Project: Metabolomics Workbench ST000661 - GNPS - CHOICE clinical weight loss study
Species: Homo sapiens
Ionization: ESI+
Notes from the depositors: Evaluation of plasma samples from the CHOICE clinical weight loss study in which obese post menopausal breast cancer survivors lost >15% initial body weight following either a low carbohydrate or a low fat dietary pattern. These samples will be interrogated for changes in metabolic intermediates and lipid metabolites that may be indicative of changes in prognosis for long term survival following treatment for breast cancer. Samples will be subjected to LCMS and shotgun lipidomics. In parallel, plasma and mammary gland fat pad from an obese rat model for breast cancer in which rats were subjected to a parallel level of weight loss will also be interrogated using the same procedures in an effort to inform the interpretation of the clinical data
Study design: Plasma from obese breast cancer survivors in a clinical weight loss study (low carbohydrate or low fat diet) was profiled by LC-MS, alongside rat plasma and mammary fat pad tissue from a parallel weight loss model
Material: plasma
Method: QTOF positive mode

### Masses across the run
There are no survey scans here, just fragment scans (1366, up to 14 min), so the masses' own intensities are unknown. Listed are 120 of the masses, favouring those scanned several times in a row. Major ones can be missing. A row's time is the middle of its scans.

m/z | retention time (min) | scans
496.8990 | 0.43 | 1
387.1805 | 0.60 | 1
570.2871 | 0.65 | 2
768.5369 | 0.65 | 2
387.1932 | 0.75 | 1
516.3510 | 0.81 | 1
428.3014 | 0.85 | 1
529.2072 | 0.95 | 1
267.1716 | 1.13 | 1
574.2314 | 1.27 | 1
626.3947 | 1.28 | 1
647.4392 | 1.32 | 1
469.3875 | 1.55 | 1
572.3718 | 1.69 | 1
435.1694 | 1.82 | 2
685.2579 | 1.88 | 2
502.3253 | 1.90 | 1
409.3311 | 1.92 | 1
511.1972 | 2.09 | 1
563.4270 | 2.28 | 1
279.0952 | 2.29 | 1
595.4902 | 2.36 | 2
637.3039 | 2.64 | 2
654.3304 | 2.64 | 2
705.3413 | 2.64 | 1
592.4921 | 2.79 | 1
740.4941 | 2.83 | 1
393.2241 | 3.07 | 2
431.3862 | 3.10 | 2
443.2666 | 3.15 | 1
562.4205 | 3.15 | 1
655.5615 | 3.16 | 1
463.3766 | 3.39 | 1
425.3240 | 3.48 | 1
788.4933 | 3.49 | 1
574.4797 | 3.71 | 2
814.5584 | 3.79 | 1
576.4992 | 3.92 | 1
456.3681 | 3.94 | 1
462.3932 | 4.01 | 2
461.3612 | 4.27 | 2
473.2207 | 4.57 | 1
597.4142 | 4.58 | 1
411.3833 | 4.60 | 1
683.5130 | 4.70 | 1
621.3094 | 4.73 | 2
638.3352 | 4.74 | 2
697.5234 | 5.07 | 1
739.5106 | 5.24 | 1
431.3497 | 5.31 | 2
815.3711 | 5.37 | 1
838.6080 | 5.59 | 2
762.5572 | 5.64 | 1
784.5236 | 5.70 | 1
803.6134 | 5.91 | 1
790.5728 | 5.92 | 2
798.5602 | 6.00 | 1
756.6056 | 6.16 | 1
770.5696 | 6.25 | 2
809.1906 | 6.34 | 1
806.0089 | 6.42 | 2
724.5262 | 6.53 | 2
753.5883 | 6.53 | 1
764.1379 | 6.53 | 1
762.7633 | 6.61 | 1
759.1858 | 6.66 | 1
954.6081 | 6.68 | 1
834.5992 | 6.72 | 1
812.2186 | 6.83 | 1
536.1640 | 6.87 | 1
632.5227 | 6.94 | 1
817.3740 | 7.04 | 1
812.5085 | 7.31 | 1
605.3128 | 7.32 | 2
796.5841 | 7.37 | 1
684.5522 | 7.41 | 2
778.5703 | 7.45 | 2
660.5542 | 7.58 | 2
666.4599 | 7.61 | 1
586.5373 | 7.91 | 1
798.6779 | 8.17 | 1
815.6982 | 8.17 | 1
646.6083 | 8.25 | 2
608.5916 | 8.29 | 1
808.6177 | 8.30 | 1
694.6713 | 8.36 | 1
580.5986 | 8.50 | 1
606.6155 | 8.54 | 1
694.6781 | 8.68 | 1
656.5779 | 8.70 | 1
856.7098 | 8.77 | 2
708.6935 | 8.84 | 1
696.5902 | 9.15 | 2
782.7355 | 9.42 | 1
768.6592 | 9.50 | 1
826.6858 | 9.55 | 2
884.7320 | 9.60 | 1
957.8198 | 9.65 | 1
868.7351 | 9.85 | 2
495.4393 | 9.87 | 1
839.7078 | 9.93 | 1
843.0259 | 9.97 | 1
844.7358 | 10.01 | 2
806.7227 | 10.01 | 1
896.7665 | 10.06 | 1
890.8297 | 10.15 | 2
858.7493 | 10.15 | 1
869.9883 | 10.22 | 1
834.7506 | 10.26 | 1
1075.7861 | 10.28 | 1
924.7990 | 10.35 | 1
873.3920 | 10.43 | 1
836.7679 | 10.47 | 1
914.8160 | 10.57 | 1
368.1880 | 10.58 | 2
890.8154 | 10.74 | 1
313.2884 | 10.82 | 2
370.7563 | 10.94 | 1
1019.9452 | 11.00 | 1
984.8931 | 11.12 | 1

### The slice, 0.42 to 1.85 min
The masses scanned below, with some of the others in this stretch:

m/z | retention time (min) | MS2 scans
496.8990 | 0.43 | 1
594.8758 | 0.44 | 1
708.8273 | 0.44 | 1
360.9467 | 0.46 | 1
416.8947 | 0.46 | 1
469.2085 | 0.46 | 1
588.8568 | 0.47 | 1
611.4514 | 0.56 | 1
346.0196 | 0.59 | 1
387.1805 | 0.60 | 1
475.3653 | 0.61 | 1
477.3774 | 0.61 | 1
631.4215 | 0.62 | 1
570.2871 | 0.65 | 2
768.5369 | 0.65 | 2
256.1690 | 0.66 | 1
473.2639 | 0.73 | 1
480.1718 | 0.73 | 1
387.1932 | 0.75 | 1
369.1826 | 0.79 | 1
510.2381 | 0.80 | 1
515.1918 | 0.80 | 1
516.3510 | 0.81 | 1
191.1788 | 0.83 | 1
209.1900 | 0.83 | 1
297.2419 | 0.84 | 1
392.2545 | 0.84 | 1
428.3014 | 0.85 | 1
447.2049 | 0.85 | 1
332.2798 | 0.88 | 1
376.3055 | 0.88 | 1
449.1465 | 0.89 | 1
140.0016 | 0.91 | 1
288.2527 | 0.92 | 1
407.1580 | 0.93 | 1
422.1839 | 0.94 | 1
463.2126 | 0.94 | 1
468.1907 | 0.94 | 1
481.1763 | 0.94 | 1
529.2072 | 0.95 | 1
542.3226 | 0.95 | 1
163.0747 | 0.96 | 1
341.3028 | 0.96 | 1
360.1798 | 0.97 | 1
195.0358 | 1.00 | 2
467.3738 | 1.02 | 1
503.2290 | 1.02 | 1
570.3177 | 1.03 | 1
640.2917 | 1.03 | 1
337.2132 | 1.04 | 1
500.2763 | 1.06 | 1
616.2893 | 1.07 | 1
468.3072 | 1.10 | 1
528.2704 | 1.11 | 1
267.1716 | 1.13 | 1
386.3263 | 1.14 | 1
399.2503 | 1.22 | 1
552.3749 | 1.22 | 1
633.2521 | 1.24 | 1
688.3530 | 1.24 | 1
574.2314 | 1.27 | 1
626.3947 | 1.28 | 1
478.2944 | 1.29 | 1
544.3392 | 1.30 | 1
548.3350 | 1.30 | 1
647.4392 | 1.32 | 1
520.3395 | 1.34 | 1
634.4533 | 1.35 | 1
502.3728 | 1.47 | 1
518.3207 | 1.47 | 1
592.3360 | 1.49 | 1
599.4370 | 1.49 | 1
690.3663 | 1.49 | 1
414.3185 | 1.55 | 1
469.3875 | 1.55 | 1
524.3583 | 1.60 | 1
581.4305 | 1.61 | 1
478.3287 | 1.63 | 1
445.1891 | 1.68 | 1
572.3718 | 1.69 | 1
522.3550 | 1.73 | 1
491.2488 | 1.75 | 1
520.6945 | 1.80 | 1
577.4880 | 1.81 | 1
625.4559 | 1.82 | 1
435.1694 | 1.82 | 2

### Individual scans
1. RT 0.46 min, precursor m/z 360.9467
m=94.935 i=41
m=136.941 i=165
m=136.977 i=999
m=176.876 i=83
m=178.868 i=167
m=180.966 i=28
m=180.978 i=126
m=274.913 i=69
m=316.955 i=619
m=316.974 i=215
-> Likely inorganic or metal-containing ion. Confidence 0.65.

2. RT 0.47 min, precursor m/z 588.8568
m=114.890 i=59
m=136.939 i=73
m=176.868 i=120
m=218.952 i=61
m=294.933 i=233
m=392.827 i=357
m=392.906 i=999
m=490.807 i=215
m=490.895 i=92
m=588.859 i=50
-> Likely inorganic or metal-containing ion. Confidence 0.65.

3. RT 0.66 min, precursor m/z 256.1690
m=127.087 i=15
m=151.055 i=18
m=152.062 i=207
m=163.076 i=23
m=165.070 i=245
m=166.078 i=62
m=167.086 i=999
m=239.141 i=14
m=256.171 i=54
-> Ion formula C17H22NO+; adduct and structure open. Confidence 1.00.
Assigned peaks:
  256.171 C17H22NO+ precursor
  167.086 C13H11+ (loss of C4H11NO)
  152.062 C12H8+•

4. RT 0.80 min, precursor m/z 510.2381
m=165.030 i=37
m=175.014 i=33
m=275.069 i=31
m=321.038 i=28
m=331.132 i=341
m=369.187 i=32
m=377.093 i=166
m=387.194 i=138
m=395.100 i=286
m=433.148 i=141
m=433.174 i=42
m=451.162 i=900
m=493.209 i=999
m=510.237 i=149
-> Best ion formula, uncertain: C22H42NO8P2+. This scan alone may not settle the call.

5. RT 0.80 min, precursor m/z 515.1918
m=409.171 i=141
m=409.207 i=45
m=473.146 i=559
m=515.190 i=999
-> Ion C22H38NaO8P2+, likely [M+Na]+ of C22H38O8P2; structure open. This ion alone may not settle the call. Confidence 0.76.
Assigned peaks:
  515.190 C22H38NaO8P2+ precursor
  473.146 C19H32NaO8P2+ (loss of C3H6)
  409.171 C21H31O4P2+

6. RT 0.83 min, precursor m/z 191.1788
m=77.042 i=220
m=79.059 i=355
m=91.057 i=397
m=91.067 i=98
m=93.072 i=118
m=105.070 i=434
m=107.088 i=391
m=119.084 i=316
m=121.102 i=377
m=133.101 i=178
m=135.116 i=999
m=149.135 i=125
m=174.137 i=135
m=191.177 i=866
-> Mass differences fit C4H8 to 135.116. Small ions: 133.101 C10H13+, 121.102 C9H13+, 105.070 C8H9+. No confident formula. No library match.

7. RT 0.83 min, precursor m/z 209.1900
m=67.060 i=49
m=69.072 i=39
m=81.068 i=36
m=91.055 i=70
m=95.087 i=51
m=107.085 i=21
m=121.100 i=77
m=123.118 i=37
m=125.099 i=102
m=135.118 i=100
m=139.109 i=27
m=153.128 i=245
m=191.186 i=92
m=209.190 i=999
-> Ion formula C14H25O+; adduct and structure open.

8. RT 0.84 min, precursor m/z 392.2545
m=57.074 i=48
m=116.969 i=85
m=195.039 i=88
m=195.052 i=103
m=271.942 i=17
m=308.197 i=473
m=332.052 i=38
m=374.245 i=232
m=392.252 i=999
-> Mass differences fit H2O to 374.245. Tentative formulas, best first: C21H34N3O4+ 0.57. The first would be C21H33N3O4 as [M+H]+. If C21H34N3O4+: peaks explained: 374.245 C21H32N3O3+, 308.197 C16H26N3O3+, 195.039 C8H7N2O4+. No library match.

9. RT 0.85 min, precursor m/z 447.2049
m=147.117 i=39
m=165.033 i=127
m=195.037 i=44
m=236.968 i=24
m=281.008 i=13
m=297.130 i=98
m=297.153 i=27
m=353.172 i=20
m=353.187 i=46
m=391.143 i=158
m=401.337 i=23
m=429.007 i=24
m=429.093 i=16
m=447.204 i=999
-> Mass differences fit C4H8 to 391.143. Small ions: 147.117 C11H15+. No confident formula. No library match.

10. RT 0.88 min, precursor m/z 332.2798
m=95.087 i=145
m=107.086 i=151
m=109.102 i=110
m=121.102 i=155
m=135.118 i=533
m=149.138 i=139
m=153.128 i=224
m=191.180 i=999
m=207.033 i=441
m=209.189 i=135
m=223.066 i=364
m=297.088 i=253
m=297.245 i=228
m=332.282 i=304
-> Mass differences fit H2O + NH3 to 297.245. Small ions: 109.102 C8H13+, 107.086 C8H11+. No confident formula. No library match.

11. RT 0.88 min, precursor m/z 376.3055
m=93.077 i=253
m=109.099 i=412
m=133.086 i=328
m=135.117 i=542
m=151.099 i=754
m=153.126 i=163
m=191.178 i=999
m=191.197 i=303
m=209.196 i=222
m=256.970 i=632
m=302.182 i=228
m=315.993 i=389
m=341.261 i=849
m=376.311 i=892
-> Best ion formula, uncertain: C20H42NO5+. This scan alone may not settle the call.

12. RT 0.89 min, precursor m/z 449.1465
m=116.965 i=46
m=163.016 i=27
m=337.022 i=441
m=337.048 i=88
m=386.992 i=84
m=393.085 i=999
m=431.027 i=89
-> Best ion formula, uncertain: C19H31O8P2+. This scan alone may not settle the call. Confidence 0.66.
Chance of each structure for C19H30O8P2 [M+H]+:
  CC(C)(C)c1ccc(OP2(=O)OCC3(COP(=O)(O)OC3)CO2)c(C(C)(C)C)c1: 0.32
  something else: 0.68
Assigned peaks:
  393.085 C15H23O8P2+ (loss of C4H8)

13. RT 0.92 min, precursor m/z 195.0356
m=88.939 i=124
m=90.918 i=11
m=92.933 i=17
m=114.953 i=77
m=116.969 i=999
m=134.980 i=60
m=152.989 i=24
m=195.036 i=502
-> Likely inorganic or metal-containing ion. Confidence 0.80.

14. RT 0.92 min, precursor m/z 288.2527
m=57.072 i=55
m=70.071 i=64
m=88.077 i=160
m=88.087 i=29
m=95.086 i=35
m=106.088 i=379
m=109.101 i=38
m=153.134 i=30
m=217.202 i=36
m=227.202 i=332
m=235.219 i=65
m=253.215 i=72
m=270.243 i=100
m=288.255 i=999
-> Ion formula C16H34NO3+; adduct and structure open. This scan alone may not settle the call.

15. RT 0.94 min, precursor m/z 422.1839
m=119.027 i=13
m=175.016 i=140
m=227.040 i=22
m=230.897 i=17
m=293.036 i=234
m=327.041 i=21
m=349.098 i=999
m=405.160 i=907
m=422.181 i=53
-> Mass differences fit NH3 to 405.160. Tentative formulas, best first: C22H29N3NaO2S+ 0.16. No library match.

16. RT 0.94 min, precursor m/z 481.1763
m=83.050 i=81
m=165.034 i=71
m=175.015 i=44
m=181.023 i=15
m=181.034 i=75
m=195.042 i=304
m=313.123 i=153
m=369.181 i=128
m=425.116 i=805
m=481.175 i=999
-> Mass differences fit C4H8 to 425.116. Small ions: 83.050 C5H7O+. No confident formula. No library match.

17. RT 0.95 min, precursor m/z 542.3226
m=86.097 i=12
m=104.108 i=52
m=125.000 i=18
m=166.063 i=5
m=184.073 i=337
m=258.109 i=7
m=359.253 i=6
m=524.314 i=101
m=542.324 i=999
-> [M+H]+ of LPC 20:5, C28H48NO7P (rule-based lipid annotation).
Assigned peaks:
  542.324 C28H49NO7P+ precursor
  524.314 C28H47NO6P+ (loss of H2O)
  184.073 C5H15NO4P+
  125.000 C2H6O4P+
  104.108 C5H14NO+

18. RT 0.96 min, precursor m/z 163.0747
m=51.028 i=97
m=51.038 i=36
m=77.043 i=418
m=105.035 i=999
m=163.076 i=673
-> Ion formula C10H11O2+; adduct and structure open. This scan alone may not settle the call.

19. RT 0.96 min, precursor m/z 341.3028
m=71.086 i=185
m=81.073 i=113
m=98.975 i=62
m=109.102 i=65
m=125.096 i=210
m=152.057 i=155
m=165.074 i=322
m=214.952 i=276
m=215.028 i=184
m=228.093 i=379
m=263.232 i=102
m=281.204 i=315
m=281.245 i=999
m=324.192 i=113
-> Best ion formula, uncertain: C21H41O3+. This scan alone may not settle the call.

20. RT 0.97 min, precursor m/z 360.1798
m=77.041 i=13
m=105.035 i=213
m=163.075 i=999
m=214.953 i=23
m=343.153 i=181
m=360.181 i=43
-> [M+NH4]+ of C20H22O5; a weak lead is Di(propylene glycol) dibenzoate, CC(COCC(C)OC(=O)c1ccccc1)OC(=O)c1ccccc1 or something close to it. Confidence 0.58.
Chance of each structure for C20H22O5 [M+NH4]+:
  Di(propylene glycol) dibenzoate, CC(COCC(C)OC(=O)c1ccccc1)OC(=O)c1ccccc1: 0.40
  3-(3-benzoyloxypropoxy)propyl benzoate, O=C(OCCCOCCCOC(=O)c1ccccc1)c1ccccc1: 0.08
  2-(2-benzoyloxypropoxy)propyl benzoate, CC(COC(=O)c1ccccc1)OCC(C)OC(=O)c1ccccc1: 0.04
  2-(1-benzoyloxypropan-2-yloxy)propyl benzoate, CC(COC(=O)c1ccccc1)OC(C)COC(=O)c1ccccc1: 0.03
  something else: 0.45
Assigned peaks:
  360.181 C20H26NO5+ precursor
  343.153 C20H23O5+ (loss of NH3)
  163.075 C10H11O2+ (loss of C10H15NO3)

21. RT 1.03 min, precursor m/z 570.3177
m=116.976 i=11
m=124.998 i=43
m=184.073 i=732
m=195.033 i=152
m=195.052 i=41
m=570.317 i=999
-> Ion formula C29H49NO8P+; adduct and structure open. Confidence 0.95.
Assigned peaks:
  570.317 C29H49NO8P+ precursor
  184.073 C5H15NO4P+

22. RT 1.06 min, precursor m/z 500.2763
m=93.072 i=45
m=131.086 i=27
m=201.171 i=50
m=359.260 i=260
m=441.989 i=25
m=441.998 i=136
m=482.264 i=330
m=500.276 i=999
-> LPE 20:5, C25H42NO7P, [M+H]+; lysophosphatidylethanolamine by its class-specific fragments.
Assigned peaks:
  500.276 C25H43NO7P+ precursor
  359.260 C23H35O3+ (loss of C2H8NO4P)
  131.086 C10H11+

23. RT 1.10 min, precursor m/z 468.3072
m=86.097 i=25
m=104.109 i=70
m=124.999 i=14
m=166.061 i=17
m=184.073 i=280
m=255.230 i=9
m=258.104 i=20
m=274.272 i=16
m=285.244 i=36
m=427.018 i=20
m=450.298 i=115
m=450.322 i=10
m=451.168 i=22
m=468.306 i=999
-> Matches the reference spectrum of LPC 14:0: C22H46NO7P, ion [M+H]+.
Assigned peaks:
  468.306 C22H47NO7P+ precursor
  450.298 C22H45NO6P+ (loss of H2O)
  285.244 C17H33O3+ (loss of C5H14NO4P)
  184.073 C5H15NO4P+
  86.097 C5H12N+

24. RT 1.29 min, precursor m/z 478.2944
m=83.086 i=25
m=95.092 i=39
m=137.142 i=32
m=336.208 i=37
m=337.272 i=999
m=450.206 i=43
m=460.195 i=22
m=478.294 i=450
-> Best ion formula, uncertain: C23H45NO7P+. This scan alone may not settle the call.

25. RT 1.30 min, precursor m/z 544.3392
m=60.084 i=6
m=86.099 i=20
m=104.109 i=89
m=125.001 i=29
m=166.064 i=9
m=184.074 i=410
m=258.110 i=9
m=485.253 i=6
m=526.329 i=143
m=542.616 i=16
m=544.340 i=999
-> Ion C28H51NO7P+, likely [M+H]+ of C28H50NO7P; structure open. Confidence 1.00. Likely class: Glycerophospholipids.
Assigned peaks:
  544.340 C28H51NO7P+ precursor
  526.329 C28H49NO6P+ (loss of H2O)
  184.074 C5H15NO4P+
  125.001 C2H6O4P+

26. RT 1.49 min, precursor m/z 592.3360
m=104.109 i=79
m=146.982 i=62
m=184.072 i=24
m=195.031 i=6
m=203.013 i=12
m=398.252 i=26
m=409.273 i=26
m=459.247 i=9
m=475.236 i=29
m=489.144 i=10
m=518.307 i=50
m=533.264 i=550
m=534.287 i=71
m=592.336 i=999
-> A weak lead: LPC 22:5, C30H52NO7P, [M+Na]+. Confidence 0.70.
Assigned peaks:
  592.336 C30H52NNaO7P+ precursor
  533.264 C27H43NaO7P+ (loss of C3H9N)
  146.982 C2H5NaO4P+

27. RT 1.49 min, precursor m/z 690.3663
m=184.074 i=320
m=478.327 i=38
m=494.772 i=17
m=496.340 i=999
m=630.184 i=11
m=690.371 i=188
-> Tentative formulas, best first: C33H56NO14+ 0.28. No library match.

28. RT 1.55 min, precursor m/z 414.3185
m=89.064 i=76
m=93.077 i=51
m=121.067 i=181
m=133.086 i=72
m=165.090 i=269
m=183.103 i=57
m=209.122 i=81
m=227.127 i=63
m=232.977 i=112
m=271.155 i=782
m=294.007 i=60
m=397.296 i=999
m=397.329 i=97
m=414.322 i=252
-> Ion C23H44NO5+, likely [M+NH4]+ of C23H40O5; structure open. Confidence 0.92.
Assigned peaks:
  414.322 C23H44NO5+ precursor
  397.296 C23H41O5+ (loss of NH3)
  271.155 C14H23O5+ (loss of C9H21N)
  227.127 C12H19O4+ (loss of C11H25NO)
  165.090 C10H13O2+

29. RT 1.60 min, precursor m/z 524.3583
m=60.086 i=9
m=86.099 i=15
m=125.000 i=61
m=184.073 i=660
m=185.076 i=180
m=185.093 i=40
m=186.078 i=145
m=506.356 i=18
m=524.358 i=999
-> Best ion formula, uncertain: C26H53NO7P+. What was isolated is the M+2 isotope of that ion. Confidence 0.78.

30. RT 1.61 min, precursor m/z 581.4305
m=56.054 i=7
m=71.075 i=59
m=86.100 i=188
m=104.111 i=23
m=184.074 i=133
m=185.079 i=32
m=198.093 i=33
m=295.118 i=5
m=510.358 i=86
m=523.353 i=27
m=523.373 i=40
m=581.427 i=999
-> Best ion formula, uncertain: C29H62N2O7P+. This scan alone may not settle the call.

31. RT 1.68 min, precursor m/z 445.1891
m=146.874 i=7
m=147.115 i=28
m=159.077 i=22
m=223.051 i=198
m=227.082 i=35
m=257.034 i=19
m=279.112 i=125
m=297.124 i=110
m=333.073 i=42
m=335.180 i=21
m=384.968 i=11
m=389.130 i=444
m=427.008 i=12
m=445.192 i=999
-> Tentative formulas, best first: C22H29N4O4S+ 0.55; C26H31NaO3P+ 0.08. The first would be C22H28N4O4S as [M+H]+. If C22H29N4O4S+: assigned ions: 389.130 C18H21N4O4S+, 335.180 C18H27N2O2S+, 297.124 C17H17N2O3+, 257.034 C8H9N4O4S+, 227.082 C13H11N2O2+, 223.051 C13H7N2O2+, 159.077 C6H11N2O3+. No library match.

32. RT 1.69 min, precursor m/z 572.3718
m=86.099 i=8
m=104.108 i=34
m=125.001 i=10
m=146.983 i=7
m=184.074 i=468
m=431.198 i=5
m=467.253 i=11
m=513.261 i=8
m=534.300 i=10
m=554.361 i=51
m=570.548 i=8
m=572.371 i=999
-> Level 3: LPC 22:4 | C30H54NO7P | [M+H]+.
Assigned peaks:
  572.371 C30H55NO7P+ precursor
  554.361 C30H53NO6P+ (loss of H2O)
  184.074 C5H15NO4P+

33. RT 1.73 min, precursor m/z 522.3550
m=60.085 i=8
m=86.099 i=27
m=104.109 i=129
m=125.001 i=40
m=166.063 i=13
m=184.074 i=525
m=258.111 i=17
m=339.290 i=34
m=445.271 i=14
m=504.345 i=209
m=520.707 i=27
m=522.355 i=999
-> Ion formula C26H53NO7P+; adduct and structure open. Confidence 1.00.
Assigned peaks:
  522.355 C26H53NO7P+ precursor
  504.345 C26H51NO6P+ (loss of H2O)
  339.290 C21H39O3+ (loss of C5H14NO4P)
  184.074 C5H15NO4P+
  125.001 C2H6O4P+

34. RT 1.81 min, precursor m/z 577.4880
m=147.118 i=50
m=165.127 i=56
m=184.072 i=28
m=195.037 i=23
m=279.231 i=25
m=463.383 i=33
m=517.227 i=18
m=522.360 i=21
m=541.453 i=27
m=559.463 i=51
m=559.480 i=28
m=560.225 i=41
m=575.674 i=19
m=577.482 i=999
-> Mass differences fit H2O to 559.480. No confident formula. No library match.

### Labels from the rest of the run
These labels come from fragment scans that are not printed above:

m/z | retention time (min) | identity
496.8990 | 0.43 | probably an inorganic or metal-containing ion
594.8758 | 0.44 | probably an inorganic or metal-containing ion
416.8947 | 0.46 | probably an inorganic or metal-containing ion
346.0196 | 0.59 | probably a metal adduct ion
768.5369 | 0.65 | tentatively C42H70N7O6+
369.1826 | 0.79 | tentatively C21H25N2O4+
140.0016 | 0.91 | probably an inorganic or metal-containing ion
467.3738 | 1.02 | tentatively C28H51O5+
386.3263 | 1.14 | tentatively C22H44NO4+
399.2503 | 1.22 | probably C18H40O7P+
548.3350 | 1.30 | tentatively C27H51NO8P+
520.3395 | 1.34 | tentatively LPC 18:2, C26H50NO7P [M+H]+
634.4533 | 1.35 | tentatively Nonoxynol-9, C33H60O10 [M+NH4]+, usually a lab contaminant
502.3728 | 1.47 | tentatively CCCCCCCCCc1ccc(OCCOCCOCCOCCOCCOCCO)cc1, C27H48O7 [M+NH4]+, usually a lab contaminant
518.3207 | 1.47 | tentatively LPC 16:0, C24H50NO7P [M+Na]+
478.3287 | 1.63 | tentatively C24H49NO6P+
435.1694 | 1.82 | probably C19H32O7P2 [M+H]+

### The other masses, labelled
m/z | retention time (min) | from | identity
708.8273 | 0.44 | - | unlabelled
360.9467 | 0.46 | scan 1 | probably an inorganic or metal-containing ion
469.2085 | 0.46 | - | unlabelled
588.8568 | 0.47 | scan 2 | probably an inorganic or metal-containing ion
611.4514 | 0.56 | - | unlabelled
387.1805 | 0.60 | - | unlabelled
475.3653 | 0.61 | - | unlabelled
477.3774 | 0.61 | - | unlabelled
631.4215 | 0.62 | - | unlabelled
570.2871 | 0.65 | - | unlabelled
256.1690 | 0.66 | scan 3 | C17H22NO+
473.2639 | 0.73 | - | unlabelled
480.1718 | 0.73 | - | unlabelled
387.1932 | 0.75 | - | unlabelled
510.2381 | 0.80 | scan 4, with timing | probably [M+NH4]+ of the molecule that gives 515.1918 (C22H38O8P2)
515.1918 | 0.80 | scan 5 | probably C22H38O8P2 [M+Na]+
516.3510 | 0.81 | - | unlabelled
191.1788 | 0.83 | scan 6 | unlabelled
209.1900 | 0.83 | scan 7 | probably C14H25O+
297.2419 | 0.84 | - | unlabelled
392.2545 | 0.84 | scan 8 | unlabelled
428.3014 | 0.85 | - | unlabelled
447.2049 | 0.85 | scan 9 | unlabelled
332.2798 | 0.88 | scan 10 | unlabelled
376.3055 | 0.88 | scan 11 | tentatively C20H42NO5+
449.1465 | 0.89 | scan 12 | tentatively C19H31O8P2+
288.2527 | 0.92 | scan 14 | probably C16H34NO3+
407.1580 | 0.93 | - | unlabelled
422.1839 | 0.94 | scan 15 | unlabelled
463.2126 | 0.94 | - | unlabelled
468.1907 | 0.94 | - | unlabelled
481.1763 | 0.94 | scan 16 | unlabelled
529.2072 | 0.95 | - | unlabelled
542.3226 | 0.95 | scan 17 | LPC 20:5, C28H48NO7P [M+H]+
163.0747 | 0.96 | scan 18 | probably C10H11O2+
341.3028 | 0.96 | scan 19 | tentatively C21H41O3+
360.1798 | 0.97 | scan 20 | tentatively Di(propylene glycol) dibenzoate or an isomer, C20H22O5 [M+NH4]+, usually a lab contaminant
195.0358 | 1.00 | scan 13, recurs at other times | probably an inorganic or metal-containing ion (perhaps background, or a peak's tail)
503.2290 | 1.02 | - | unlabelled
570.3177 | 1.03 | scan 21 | C29H49NO8P+
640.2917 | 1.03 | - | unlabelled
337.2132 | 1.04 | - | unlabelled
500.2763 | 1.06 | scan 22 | LPE 20:5, C25H42NO7P [M+H]+
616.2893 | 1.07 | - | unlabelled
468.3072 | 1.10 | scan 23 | putatively LPC 14:0, C22H46NO7P [M+H]+
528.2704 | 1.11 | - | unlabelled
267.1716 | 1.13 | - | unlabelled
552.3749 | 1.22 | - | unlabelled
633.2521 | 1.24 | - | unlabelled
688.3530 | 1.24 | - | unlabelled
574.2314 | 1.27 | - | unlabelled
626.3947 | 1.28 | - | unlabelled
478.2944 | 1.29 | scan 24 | tentatively C23H45NO7P+
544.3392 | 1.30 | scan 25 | probably C28H50NO7P [M+H]+
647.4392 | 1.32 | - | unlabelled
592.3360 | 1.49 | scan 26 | tentatively LPC 22:5, C30H52NO7P [M+Na]+
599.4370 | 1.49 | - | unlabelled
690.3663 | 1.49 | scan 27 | unlabelled
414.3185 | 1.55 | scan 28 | probably C23H40O5 [M+NH4]+
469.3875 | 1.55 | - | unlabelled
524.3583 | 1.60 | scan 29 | perhaps an isotope peak of C26H53NO7P+
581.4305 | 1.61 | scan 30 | tentatively C29H62N2O7P+
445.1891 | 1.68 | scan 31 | unlabelled
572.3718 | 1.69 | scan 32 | LPC 22:4, C30H54NO7P [M+H]+
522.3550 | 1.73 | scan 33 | C26H53NO7P+
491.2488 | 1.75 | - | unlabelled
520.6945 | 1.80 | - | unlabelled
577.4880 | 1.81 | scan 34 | unlabelled
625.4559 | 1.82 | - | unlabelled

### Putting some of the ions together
- At 0.80 min, 2 masses probably come from one molecule, C22H38O8P2: 515.1918 [M+Na]+ and 510.2381 [M+NH4]+.